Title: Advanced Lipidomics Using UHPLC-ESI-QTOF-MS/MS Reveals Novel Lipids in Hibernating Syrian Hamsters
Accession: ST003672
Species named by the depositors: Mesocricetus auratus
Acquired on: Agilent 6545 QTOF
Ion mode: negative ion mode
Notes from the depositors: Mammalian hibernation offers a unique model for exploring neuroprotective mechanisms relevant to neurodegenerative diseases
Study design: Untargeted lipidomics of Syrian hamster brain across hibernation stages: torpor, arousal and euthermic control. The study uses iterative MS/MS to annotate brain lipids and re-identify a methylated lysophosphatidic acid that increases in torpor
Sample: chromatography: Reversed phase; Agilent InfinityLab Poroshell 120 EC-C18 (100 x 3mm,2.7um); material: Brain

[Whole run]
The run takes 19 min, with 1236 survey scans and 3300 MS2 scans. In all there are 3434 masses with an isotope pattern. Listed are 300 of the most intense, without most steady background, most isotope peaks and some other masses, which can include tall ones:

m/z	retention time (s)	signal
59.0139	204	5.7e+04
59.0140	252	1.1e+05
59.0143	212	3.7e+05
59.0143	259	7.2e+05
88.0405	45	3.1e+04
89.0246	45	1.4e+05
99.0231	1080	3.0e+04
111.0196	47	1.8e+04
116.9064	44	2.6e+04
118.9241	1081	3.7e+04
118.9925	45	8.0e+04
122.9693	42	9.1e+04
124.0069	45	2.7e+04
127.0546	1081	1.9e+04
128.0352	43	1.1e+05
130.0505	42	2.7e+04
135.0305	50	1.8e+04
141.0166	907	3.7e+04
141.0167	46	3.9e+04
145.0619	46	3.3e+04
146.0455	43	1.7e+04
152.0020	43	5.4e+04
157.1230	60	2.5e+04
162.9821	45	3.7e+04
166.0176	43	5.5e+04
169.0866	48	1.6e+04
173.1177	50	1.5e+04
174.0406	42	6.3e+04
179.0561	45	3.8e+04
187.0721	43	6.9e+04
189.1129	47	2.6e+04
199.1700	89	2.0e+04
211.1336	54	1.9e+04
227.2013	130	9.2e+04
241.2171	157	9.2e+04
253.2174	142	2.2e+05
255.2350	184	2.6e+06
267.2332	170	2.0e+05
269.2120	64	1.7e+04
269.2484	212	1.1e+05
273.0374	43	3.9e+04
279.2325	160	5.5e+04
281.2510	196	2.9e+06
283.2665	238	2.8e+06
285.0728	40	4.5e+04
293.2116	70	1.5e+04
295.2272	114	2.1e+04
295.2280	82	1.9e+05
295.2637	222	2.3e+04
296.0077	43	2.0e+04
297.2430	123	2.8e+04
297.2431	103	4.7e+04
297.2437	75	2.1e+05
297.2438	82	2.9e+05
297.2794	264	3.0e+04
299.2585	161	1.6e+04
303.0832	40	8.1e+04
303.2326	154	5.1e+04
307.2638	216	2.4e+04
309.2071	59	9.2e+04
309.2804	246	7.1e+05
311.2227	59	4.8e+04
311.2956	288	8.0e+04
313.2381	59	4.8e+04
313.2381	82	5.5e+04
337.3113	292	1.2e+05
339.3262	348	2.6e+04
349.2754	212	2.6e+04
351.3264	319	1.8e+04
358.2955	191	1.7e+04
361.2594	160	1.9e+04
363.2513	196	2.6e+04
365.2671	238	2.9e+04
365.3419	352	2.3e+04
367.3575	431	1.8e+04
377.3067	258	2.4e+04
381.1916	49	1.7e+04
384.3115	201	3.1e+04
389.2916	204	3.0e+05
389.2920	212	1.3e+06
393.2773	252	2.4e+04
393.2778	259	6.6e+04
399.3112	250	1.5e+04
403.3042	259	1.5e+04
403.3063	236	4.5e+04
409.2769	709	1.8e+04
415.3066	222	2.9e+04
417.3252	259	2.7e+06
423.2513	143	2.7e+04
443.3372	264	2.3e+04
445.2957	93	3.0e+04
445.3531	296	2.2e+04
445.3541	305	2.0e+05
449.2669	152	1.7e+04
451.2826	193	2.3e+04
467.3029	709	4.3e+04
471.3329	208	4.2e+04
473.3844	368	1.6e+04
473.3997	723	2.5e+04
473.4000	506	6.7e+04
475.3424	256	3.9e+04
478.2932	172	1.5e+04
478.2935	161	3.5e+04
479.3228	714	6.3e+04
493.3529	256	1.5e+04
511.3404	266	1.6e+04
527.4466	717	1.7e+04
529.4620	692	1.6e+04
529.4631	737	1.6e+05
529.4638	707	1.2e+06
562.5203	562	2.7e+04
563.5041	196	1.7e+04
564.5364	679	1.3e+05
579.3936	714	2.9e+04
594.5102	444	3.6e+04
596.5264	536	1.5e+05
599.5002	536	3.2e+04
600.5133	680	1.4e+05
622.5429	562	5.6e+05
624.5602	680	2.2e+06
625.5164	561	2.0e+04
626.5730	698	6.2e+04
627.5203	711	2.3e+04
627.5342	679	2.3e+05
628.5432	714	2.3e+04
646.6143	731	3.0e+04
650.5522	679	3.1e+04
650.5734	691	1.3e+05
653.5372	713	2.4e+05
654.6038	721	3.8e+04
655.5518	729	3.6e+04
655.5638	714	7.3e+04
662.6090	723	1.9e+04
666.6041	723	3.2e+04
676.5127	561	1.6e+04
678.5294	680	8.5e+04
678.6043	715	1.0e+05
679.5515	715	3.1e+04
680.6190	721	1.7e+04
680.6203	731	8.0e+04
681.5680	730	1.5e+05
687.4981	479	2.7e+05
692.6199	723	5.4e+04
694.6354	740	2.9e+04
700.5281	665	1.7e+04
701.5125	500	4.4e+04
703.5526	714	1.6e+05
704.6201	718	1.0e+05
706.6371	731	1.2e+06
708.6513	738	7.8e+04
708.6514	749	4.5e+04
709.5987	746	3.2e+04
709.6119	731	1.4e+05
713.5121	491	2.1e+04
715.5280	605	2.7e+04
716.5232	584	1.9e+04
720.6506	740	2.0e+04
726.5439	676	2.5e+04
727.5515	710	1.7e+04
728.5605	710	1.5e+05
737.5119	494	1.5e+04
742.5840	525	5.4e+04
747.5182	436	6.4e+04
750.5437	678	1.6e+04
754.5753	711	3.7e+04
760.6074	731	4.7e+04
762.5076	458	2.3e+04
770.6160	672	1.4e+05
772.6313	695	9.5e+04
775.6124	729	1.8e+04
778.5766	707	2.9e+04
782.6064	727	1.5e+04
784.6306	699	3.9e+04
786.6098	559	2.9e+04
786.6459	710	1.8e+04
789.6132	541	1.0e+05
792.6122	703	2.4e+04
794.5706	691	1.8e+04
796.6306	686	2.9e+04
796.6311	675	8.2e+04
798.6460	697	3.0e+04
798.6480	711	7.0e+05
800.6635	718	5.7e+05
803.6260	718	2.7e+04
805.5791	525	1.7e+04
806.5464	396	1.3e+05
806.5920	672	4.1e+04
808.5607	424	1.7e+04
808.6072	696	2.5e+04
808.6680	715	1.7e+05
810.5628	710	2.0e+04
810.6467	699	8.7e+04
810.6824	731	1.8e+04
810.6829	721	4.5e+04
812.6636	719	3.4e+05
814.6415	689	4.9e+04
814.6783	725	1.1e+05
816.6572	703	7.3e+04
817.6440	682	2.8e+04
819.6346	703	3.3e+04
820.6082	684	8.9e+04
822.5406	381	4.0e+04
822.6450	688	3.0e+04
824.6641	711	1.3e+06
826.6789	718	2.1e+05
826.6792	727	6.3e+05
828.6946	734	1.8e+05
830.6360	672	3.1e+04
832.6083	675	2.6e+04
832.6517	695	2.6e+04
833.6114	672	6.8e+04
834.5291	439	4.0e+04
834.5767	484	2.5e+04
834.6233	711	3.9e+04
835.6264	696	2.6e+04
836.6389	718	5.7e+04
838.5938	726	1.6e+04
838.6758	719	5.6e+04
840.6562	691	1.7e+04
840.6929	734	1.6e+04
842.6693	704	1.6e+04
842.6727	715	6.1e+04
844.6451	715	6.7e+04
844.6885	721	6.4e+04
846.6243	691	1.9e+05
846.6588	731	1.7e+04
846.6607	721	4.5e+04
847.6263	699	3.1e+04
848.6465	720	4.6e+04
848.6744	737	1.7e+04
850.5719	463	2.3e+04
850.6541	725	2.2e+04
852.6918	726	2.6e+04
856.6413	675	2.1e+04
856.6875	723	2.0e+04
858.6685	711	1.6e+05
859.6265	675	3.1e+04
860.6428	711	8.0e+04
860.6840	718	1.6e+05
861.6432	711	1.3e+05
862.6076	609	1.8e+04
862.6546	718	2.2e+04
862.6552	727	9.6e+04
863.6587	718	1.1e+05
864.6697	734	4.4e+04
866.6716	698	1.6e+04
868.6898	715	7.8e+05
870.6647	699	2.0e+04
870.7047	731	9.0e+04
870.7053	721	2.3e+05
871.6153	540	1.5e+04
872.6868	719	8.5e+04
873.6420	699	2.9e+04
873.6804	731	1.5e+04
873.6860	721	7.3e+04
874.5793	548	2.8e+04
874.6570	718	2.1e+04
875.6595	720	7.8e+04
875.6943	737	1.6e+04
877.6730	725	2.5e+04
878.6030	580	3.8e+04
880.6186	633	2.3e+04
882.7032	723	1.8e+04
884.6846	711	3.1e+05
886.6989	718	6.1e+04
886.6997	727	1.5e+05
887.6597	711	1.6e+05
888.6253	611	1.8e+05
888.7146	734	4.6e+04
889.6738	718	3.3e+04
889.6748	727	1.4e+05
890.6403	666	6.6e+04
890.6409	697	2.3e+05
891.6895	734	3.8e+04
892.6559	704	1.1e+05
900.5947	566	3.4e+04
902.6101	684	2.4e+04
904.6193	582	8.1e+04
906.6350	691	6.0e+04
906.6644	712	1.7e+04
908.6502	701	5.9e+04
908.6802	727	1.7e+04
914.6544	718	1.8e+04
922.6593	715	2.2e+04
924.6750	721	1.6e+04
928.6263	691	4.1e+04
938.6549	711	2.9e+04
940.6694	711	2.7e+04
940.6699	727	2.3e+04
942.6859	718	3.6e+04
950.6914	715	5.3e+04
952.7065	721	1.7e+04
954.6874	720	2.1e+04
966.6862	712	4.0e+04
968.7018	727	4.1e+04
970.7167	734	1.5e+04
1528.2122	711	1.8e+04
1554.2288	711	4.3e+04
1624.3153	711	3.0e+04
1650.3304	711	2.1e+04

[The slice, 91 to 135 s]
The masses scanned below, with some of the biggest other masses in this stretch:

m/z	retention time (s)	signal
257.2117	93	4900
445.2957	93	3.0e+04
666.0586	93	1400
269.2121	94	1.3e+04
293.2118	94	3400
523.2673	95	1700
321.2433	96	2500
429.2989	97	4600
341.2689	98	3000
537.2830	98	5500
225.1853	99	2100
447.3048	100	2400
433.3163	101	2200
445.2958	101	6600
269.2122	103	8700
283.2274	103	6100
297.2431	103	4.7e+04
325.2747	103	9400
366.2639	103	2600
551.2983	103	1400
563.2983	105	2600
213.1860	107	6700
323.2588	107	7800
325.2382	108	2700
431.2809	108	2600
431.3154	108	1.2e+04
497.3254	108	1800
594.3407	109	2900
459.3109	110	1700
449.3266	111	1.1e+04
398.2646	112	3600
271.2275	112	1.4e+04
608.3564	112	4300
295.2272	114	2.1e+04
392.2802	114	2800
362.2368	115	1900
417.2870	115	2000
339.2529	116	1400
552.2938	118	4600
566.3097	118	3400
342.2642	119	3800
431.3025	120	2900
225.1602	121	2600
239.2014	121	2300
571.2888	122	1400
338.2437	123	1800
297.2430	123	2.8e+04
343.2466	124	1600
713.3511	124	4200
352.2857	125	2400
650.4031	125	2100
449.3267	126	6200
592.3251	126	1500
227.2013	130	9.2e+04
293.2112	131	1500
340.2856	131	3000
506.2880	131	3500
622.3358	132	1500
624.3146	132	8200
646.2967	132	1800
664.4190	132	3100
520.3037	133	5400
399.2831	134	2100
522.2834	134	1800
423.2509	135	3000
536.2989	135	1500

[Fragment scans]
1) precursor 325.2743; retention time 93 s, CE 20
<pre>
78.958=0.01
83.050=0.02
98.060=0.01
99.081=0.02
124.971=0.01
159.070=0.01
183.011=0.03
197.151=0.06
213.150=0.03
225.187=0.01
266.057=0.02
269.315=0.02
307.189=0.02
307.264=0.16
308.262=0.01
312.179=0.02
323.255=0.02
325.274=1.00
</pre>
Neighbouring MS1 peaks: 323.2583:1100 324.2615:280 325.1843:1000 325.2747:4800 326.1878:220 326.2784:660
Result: The ion is C20H37O3-. Confidence 0.98.
Annotated peaks:
325.274 = precursor
307.264 = C20H35O2- loss of H2O
213.150 = C12H21O3-
99.081 = C6H11O-
83.050 = C5H7O-

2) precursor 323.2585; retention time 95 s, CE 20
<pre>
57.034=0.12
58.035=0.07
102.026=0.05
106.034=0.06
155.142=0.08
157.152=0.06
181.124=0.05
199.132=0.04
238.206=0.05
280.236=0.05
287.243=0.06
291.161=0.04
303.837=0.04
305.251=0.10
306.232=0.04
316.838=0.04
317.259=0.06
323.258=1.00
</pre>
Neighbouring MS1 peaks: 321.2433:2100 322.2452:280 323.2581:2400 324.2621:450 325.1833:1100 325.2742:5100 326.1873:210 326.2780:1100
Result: Tentative composition C20H35O3-.

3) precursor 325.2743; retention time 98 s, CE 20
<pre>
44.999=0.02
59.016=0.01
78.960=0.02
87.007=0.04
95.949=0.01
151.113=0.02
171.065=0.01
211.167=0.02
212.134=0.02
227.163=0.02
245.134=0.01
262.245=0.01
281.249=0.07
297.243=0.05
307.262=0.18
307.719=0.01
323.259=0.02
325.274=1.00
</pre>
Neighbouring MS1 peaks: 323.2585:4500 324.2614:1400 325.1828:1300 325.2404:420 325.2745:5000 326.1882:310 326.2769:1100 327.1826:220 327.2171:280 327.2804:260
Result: The ion is C20H37O3-. Confidence 0.98.
Annotated peaks:
325.274 = precursor
307.262 = C20H35O2- loss of H2O
297.243 = C18H33O3- loss of C2H4
151.113 = C10H15O-
44.999 = CHO2-

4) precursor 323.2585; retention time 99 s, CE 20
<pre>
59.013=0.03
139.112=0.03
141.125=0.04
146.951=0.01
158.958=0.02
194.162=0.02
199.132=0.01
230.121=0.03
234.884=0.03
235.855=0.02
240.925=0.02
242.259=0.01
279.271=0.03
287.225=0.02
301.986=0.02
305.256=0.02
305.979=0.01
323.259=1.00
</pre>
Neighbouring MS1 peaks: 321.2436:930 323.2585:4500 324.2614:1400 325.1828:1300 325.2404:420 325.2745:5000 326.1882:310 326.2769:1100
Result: Tentative composition C20H35O3-.

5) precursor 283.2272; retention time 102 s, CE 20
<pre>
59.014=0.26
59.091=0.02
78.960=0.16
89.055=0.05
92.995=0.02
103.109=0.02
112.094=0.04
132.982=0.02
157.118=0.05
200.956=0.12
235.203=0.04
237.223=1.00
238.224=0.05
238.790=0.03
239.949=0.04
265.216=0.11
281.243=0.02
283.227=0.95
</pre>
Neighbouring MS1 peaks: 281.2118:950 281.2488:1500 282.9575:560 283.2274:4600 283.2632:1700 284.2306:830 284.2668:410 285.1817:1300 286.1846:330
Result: Tentative composition C17H31O3-. A better scan would help confirm this. Confidence 0.80.
Annotated peaks:
283.227 = precursor
265.216 = C17H29O2- loss of H2O
237.223 = C16H29O- loss of CH2O2
59.014 = C2H3O2-

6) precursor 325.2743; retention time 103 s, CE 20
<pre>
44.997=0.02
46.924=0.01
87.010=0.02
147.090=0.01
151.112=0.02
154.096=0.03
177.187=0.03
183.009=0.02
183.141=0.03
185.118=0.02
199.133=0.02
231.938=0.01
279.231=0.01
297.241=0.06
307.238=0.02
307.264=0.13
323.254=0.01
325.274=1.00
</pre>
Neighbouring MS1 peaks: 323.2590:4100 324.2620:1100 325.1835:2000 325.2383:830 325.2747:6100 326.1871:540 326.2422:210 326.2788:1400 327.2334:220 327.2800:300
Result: The ion is C20H37O3-.

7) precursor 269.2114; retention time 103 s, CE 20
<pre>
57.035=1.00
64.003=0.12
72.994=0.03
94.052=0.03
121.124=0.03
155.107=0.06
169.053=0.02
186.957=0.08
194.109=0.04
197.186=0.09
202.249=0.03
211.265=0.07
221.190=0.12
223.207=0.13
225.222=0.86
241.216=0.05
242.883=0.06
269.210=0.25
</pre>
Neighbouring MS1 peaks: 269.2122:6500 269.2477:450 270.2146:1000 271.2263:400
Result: The ion is C16H29O3-. Confidence 0.93.
Annotated peaks:
269.210 = precursor
241.216 = C15H29O2- loss of CO
225.222 = C15H29O- loss of CO2
223.207 = C15H27O- loss of CH2O2
221.190 = C15H25O- loss of CH4O2
155.107 = C9H15O2-
57.035 = C3H5O-

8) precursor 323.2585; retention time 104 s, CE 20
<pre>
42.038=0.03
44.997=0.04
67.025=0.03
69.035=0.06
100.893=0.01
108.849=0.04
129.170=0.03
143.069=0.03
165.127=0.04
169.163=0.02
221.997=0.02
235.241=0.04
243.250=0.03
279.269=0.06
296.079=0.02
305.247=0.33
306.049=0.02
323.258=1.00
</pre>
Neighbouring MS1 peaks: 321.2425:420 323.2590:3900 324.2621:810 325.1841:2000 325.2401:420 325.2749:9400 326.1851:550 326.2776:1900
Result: The ion is C20H35O3-. Confidence 0.97.
Annotated peaks:
323.258 = precursor
305.247 = C20H33O2- loss of H2O
279.269 = C19H35O- loss of CO2
69.035 = C4H5O-

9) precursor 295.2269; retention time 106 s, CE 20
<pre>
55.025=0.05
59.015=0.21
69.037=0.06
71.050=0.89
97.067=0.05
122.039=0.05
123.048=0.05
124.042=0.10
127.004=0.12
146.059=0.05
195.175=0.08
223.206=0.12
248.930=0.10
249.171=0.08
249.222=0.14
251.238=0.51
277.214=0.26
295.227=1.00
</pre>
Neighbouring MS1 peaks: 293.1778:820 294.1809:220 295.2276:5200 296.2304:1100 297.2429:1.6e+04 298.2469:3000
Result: The ion is C18H31O3-. Confidence 0.99.
Annotated peaks:
295.227 = precursor
251.238 = C17H31O- loss of CO2
249.222 = C17H29O- loss of CH2O2
223.206 = C15H27O- loss of C3H4O2
195.175 = C13H23O-
71.050 = C4H7O-
59.015 = C2H3O2-

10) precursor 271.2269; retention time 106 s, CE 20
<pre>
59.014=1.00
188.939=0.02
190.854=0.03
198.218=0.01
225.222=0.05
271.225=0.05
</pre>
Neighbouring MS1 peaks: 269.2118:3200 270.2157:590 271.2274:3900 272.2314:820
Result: The ion is C16H31O3-. Confidence 0.93.
Annotated peaks:
271.225 = precursor
225.222 = C15H29O- loss of CH2O2
59.014 = C2H3O2-

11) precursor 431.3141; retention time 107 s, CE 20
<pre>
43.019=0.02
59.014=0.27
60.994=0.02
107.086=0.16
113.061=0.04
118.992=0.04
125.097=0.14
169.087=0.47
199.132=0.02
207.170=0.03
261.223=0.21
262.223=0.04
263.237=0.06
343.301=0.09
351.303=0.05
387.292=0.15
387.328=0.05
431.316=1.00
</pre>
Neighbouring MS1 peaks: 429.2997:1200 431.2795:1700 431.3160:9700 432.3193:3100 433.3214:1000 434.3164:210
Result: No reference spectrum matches. Tentative formulas, best first: C27H43O4-, score 0.58. The first would be C27H44O4 as [M-H]-. Assuming C27H43O4-: assigned product ions: 387.328 C26H43O2-, 351.303 C26H39-, 343.301 C24H39O-, 263.237 C18H31O-, 261.223 C18H29O-, 169.087 C9H13O3-, 125.097 C8H13O-, 113.061 C6H9O2-, 107.086 C8H11-, 59.014 C2H3O2-.

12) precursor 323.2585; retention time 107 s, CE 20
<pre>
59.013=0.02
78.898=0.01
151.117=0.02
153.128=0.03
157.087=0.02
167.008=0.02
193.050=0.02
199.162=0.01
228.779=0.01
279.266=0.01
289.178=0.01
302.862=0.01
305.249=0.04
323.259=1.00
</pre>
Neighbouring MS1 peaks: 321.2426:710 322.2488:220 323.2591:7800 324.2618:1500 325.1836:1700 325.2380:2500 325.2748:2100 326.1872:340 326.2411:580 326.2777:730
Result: The ion is C20H35O3-. Confidence 0.96.
Annotated peaks:
323.259 = precursor
305.249 = C20H33O2- loss of H2O
157.087 = C8H13O3-
153.128 = C10H17O-
59.013 = C2H3O2-

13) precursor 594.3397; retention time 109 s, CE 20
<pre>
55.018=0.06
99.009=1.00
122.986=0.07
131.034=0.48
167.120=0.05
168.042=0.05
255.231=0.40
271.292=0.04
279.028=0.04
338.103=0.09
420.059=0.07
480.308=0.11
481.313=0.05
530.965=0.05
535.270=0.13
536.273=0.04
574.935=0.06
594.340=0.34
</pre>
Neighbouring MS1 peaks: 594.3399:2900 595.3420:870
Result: Probably PC 20:1;O2, C28H54NO10P, as [M-H]-. Confidence 0.73.
Annotated peaks:
594.340 = precursor
480.308 = C23H47NO7P-
279.028 = C9H12O8P-
255.231 = C16H31O2-
168.042 = C4H11NO4P-
131.034 = C5H7O4-
99.009 = C4H3O3-

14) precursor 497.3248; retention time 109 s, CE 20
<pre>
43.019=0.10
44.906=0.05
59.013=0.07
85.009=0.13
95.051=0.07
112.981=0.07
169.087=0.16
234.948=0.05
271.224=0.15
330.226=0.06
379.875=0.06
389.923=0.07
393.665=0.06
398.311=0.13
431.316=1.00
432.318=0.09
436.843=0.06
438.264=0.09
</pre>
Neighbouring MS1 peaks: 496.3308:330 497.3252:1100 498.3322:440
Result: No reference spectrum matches. No confident formula. Small ions: 59.013 C2H3O2-, 43.019 C2H3O-.

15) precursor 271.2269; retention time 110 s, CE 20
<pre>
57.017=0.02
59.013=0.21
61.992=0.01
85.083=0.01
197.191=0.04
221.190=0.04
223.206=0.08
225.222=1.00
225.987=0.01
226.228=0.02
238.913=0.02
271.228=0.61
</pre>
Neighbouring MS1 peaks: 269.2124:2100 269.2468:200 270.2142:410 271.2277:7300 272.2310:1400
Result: The ion is C16H31O3-. Confidence 1.00. Likely class: Fatty Acyls.
Annotated peaks:
271.228 = precursor
225.222 = C15H29O- loss of CH2O2
223.206 = C15H27O- loss of CH4O2
59.013 = C2H3O2-

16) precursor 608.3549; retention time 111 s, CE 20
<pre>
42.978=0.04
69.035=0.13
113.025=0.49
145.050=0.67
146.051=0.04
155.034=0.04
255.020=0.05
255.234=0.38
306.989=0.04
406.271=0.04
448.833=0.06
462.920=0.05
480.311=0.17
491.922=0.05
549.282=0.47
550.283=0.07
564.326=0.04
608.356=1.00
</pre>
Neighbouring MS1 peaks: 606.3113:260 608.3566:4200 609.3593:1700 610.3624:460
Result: Probably PC 21:1;O2, C29H56NO10P, as [M-H]-. Confidence 0.75.
Annotated peaks:
608.356 = precursor
549.282 = C26H46O10P- loss of C3H9N
406.271 = C20H41NO5P-
155.034 = C7H7O4-
145.050 = C6H9O4-
113.025 = C5H5O3-
69.035 = C4H5O-

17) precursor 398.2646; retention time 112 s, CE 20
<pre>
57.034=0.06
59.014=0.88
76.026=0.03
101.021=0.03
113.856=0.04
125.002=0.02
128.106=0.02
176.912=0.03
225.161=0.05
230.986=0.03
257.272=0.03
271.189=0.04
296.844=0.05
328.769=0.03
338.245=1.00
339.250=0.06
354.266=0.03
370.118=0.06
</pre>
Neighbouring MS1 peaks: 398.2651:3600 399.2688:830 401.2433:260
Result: Tentative composition C20H36N3O5-. Confidence 0.89.
Annotated peaks:
338.245 = C18H32N3O3- loss of C2H4O2
225.161 = C12H21N2O2-
59.014 = C2H3O2-
57.034 = C3H5O-

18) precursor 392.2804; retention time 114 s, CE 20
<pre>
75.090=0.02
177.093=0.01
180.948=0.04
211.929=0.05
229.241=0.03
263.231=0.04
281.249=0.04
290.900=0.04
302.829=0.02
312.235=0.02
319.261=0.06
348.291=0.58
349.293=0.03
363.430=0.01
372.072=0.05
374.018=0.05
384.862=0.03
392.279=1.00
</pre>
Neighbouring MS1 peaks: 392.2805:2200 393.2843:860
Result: Tentative composition C23H38NO4-. Confidence 0.77.
Annotated peaks:
392.279 = precursor
348.291 = C22H38NO2- loss of CO2

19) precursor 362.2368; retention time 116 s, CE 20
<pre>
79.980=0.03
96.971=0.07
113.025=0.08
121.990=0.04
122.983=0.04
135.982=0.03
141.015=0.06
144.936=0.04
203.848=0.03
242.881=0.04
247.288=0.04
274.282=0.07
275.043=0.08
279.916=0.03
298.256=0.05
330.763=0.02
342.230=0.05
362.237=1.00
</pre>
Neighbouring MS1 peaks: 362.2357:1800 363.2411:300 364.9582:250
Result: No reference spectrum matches. No confident formula. Mass differences fit HF to 342.230. Small ions: 113.025 C5H5O3-.

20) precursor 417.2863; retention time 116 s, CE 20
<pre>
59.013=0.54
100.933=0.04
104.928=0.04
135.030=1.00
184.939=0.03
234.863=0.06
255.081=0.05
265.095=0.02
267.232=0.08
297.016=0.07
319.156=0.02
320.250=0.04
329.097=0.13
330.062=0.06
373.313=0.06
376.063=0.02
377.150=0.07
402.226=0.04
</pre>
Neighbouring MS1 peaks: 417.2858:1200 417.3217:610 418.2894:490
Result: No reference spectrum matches. Tentative formulas, best first: C23H37N4O3-, score 0.23. Small ions: 59.013 C2H3O2-.

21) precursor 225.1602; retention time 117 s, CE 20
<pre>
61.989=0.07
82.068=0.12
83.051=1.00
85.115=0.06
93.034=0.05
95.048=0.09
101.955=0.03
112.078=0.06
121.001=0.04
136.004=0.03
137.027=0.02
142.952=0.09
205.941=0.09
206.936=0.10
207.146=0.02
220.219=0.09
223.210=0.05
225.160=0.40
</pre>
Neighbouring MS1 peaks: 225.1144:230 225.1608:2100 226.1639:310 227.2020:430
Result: Likely formula C12H22N2O2 ([M-H]-, ion C12H21N2O2-). Confidence 0.81.
Possible structures for C12H22N2O2 [M-H]- (probability):
1,8-diazacyclotetradeca-7,14-diene-7,14-diol, OC1=NCCCCCC(O)=NCCCCC1 0.26
something else 0.74
Annotated peaks:
225.160 = precursor
93.034 = C6H5O-
83.051 = C5H7O-

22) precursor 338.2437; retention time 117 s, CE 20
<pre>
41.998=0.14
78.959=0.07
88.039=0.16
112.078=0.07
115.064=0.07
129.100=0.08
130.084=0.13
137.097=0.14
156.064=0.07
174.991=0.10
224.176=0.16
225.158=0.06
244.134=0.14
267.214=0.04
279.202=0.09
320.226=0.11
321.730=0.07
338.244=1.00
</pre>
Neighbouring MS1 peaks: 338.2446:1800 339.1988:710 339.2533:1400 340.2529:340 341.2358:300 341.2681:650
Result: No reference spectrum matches. No confident formula. Small ions: 137.097 C9H13O-.

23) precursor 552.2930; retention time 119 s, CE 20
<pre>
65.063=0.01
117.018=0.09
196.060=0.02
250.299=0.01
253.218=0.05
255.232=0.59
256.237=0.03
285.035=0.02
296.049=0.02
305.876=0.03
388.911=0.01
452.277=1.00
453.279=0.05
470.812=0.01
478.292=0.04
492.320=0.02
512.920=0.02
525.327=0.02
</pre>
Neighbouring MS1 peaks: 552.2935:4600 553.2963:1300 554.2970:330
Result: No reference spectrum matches. Tentative formulas, best first: C28H46N3O4S2-, score 0.38.

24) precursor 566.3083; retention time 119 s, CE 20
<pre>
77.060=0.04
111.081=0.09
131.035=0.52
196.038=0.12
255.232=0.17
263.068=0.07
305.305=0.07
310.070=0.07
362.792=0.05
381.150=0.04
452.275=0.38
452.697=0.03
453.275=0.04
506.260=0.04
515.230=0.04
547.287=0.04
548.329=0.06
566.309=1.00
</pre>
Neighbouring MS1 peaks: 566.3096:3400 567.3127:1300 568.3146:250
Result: Probably PE 21:1;O2, C26H50NO10P, as [M-H]-. Confidence 0.75.
Annotated peaks:
566.309 = precursor
453.275 = C25H42O5P-
452.275 = C21H43NO7P-
263.068 = C10H16O6P-
255.232 = C16H31O2-
196.038 = C5H11NO5P-
131.035 = C5H7O4-
111.081 = C7H11O-

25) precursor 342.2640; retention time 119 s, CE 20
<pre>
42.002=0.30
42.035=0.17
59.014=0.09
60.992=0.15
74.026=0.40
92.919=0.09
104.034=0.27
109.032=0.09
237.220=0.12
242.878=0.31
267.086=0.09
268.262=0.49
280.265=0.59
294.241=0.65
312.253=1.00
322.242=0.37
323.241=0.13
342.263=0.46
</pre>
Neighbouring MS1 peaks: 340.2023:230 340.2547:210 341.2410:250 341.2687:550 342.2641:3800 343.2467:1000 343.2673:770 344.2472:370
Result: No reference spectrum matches. No confident formula. Mass differences fit CH2O to 312.253. Small ions: 59.014 C2H3O2-, 42.035 C2H4N-.

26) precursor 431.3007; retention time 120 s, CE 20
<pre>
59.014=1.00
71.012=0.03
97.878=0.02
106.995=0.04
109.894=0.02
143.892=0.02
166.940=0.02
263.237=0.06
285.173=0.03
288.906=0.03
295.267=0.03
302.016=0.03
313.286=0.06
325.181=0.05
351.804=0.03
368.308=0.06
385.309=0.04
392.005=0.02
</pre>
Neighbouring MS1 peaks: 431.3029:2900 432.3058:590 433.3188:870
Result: Tentative composition C23H43O7-. Confidence 0.81.
Annotated peaks:
263.237 = C18H31O-
59.014 = C2H3O2-

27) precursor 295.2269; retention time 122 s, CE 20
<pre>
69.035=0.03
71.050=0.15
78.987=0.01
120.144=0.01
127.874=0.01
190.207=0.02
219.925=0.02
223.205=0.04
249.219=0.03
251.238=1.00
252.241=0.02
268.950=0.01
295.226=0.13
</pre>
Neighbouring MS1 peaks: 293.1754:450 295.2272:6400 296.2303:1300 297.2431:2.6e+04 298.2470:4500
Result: The ion is C18H31O3-. Confidence 0.99.
Annotated peaks:
295.226 = precursor
251.238 = C17H31O- loss of CO2
71.050 = C4H7O-

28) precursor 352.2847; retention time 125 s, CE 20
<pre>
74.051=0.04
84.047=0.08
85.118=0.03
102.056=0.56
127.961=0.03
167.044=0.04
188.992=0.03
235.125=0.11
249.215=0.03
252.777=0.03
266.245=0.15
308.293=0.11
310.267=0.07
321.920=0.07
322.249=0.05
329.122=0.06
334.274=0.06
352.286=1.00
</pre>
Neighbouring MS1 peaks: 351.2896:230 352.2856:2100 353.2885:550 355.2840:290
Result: Likely formula C21H39NO3 ([M-H]-, ion C21H38NO3-).

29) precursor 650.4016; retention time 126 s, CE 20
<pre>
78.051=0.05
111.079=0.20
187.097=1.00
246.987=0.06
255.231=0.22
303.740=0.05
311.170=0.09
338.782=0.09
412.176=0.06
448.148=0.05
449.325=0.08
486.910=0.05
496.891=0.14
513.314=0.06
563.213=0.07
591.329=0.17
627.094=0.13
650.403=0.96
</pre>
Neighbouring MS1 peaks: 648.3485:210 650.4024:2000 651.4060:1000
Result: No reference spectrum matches. Tentative formulas, best first: C34H56N3O9-, score 0.31. Mass differences fit C3H9N to 591.329.

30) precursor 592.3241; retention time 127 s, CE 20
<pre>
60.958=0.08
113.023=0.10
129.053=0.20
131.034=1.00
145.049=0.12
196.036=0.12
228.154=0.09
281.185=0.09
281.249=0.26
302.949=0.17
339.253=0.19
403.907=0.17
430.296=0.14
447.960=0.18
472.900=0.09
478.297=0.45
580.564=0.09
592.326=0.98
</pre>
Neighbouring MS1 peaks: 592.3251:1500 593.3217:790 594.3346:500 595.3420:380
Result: Tentative composition C28H51NO10P-.
Annotated peaks:
592.326 = precursor
430.296 = C26H40NO4-
339.253 = C20H35O4-
281.249 = C18H33O2-
131.034 = C5H7O4-

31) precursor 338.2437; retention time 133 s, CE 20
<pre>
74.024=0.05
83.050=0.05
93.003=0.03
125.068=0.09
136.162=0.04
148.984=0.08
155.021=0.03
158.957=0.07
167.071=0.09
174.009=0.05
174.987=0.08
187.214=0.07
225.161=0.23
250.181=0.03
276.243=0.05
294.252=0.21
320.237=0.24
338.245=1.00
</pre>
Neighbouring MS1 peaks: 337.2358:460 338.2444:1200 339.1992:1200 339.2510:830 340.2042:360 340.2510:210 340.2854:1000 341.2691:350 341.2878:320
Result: Tentative composition C18H32N3O3-. Another ion of the same compound would help confirm this.

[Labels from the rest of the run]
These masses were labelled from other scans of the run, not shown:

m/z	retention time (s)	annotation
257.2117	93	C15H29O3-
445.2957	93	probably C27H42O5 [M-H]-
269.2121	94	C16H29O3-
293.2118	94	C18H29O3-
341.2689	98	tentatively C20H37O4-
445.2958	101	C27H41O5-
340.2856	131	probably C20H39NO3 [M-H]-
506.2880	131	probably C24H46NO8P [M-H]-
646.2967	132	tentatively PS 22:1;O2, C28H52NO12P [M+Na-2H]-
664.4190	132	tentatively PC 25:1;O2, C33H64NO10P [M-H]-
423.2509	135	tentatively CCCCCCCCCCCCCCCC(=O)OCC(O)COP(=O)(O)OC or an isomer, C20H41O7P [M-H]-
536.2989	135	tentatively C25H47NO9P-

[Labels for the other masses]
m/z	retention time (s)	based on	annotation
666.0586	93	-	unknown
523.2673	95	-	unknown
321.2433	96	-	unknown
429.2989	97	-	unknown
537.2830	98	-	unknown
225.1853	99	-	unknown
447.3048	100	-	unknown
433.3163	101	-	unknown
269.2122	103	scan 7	C16H29O3-
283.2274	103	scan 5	tentatively C17H31O3-
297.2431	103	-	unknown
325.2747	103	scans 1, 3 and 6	C20H37O3-
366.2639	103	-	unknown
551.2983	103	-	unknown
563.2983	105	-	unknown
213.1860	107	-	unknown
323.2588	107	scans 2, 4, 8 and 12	tentatively C20H35O3-
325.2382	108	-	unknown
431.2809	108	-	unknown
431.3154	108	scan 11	unknown
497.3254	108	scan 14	unknown
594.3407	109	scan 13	likely PC 20:1;O2, C28H54NO10P [M-H]-
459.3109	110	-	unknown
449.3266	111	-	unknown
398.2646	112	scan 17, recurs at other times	tentatively C20H36N3O5- (perhaps background, or a peak's tail)
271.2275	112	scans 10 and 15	C16H31O3-
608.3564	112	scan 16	likely PC 21:1;O2, C29H56NO10P [M-H]-
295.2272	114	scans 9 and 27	C18H31O3-
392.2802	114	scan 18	tentatively C23H38NO4-
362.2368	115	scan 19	unknown
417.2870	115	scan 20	unknown
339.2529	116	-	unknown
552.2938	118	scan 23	unknown
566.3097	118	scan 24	likely PE 21:1;O2, C26H50NO10P [M-H]-
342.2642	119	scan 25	unknown
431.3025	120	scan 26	tentatively C23H43O7-
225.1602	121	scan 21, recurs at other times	probably C12H22N2O2 [M-H]- (perhaps background, or a peak's tail)
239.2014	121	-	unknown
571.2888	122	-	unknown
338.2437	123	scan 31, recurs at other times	tentatively C18H32N3O3- (perhaps background, or a peak's tail)
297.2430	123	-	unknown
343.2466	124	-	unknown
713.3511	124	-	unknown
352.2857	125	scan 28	probably C21H39NO3 [M-H]-
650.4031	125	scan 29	unknown
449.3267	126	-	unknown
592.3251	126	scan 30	tentatively C28H51NO10P-
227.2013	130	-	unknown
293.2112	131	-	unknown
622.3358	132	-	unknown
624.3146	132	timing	probably [M-H]- of the molecule that gives 646.2967 (tentatively PS 22:1;O2)
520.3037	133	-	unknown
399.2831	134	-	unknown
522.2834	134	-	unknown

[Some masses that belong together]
- At 132 s, 2 masses probably come from one molecule, tentatively PS 22:1;O2 (C28H52NO12P): 646.2967 [M+Na-2H]- and 624.3146 [M-H]-.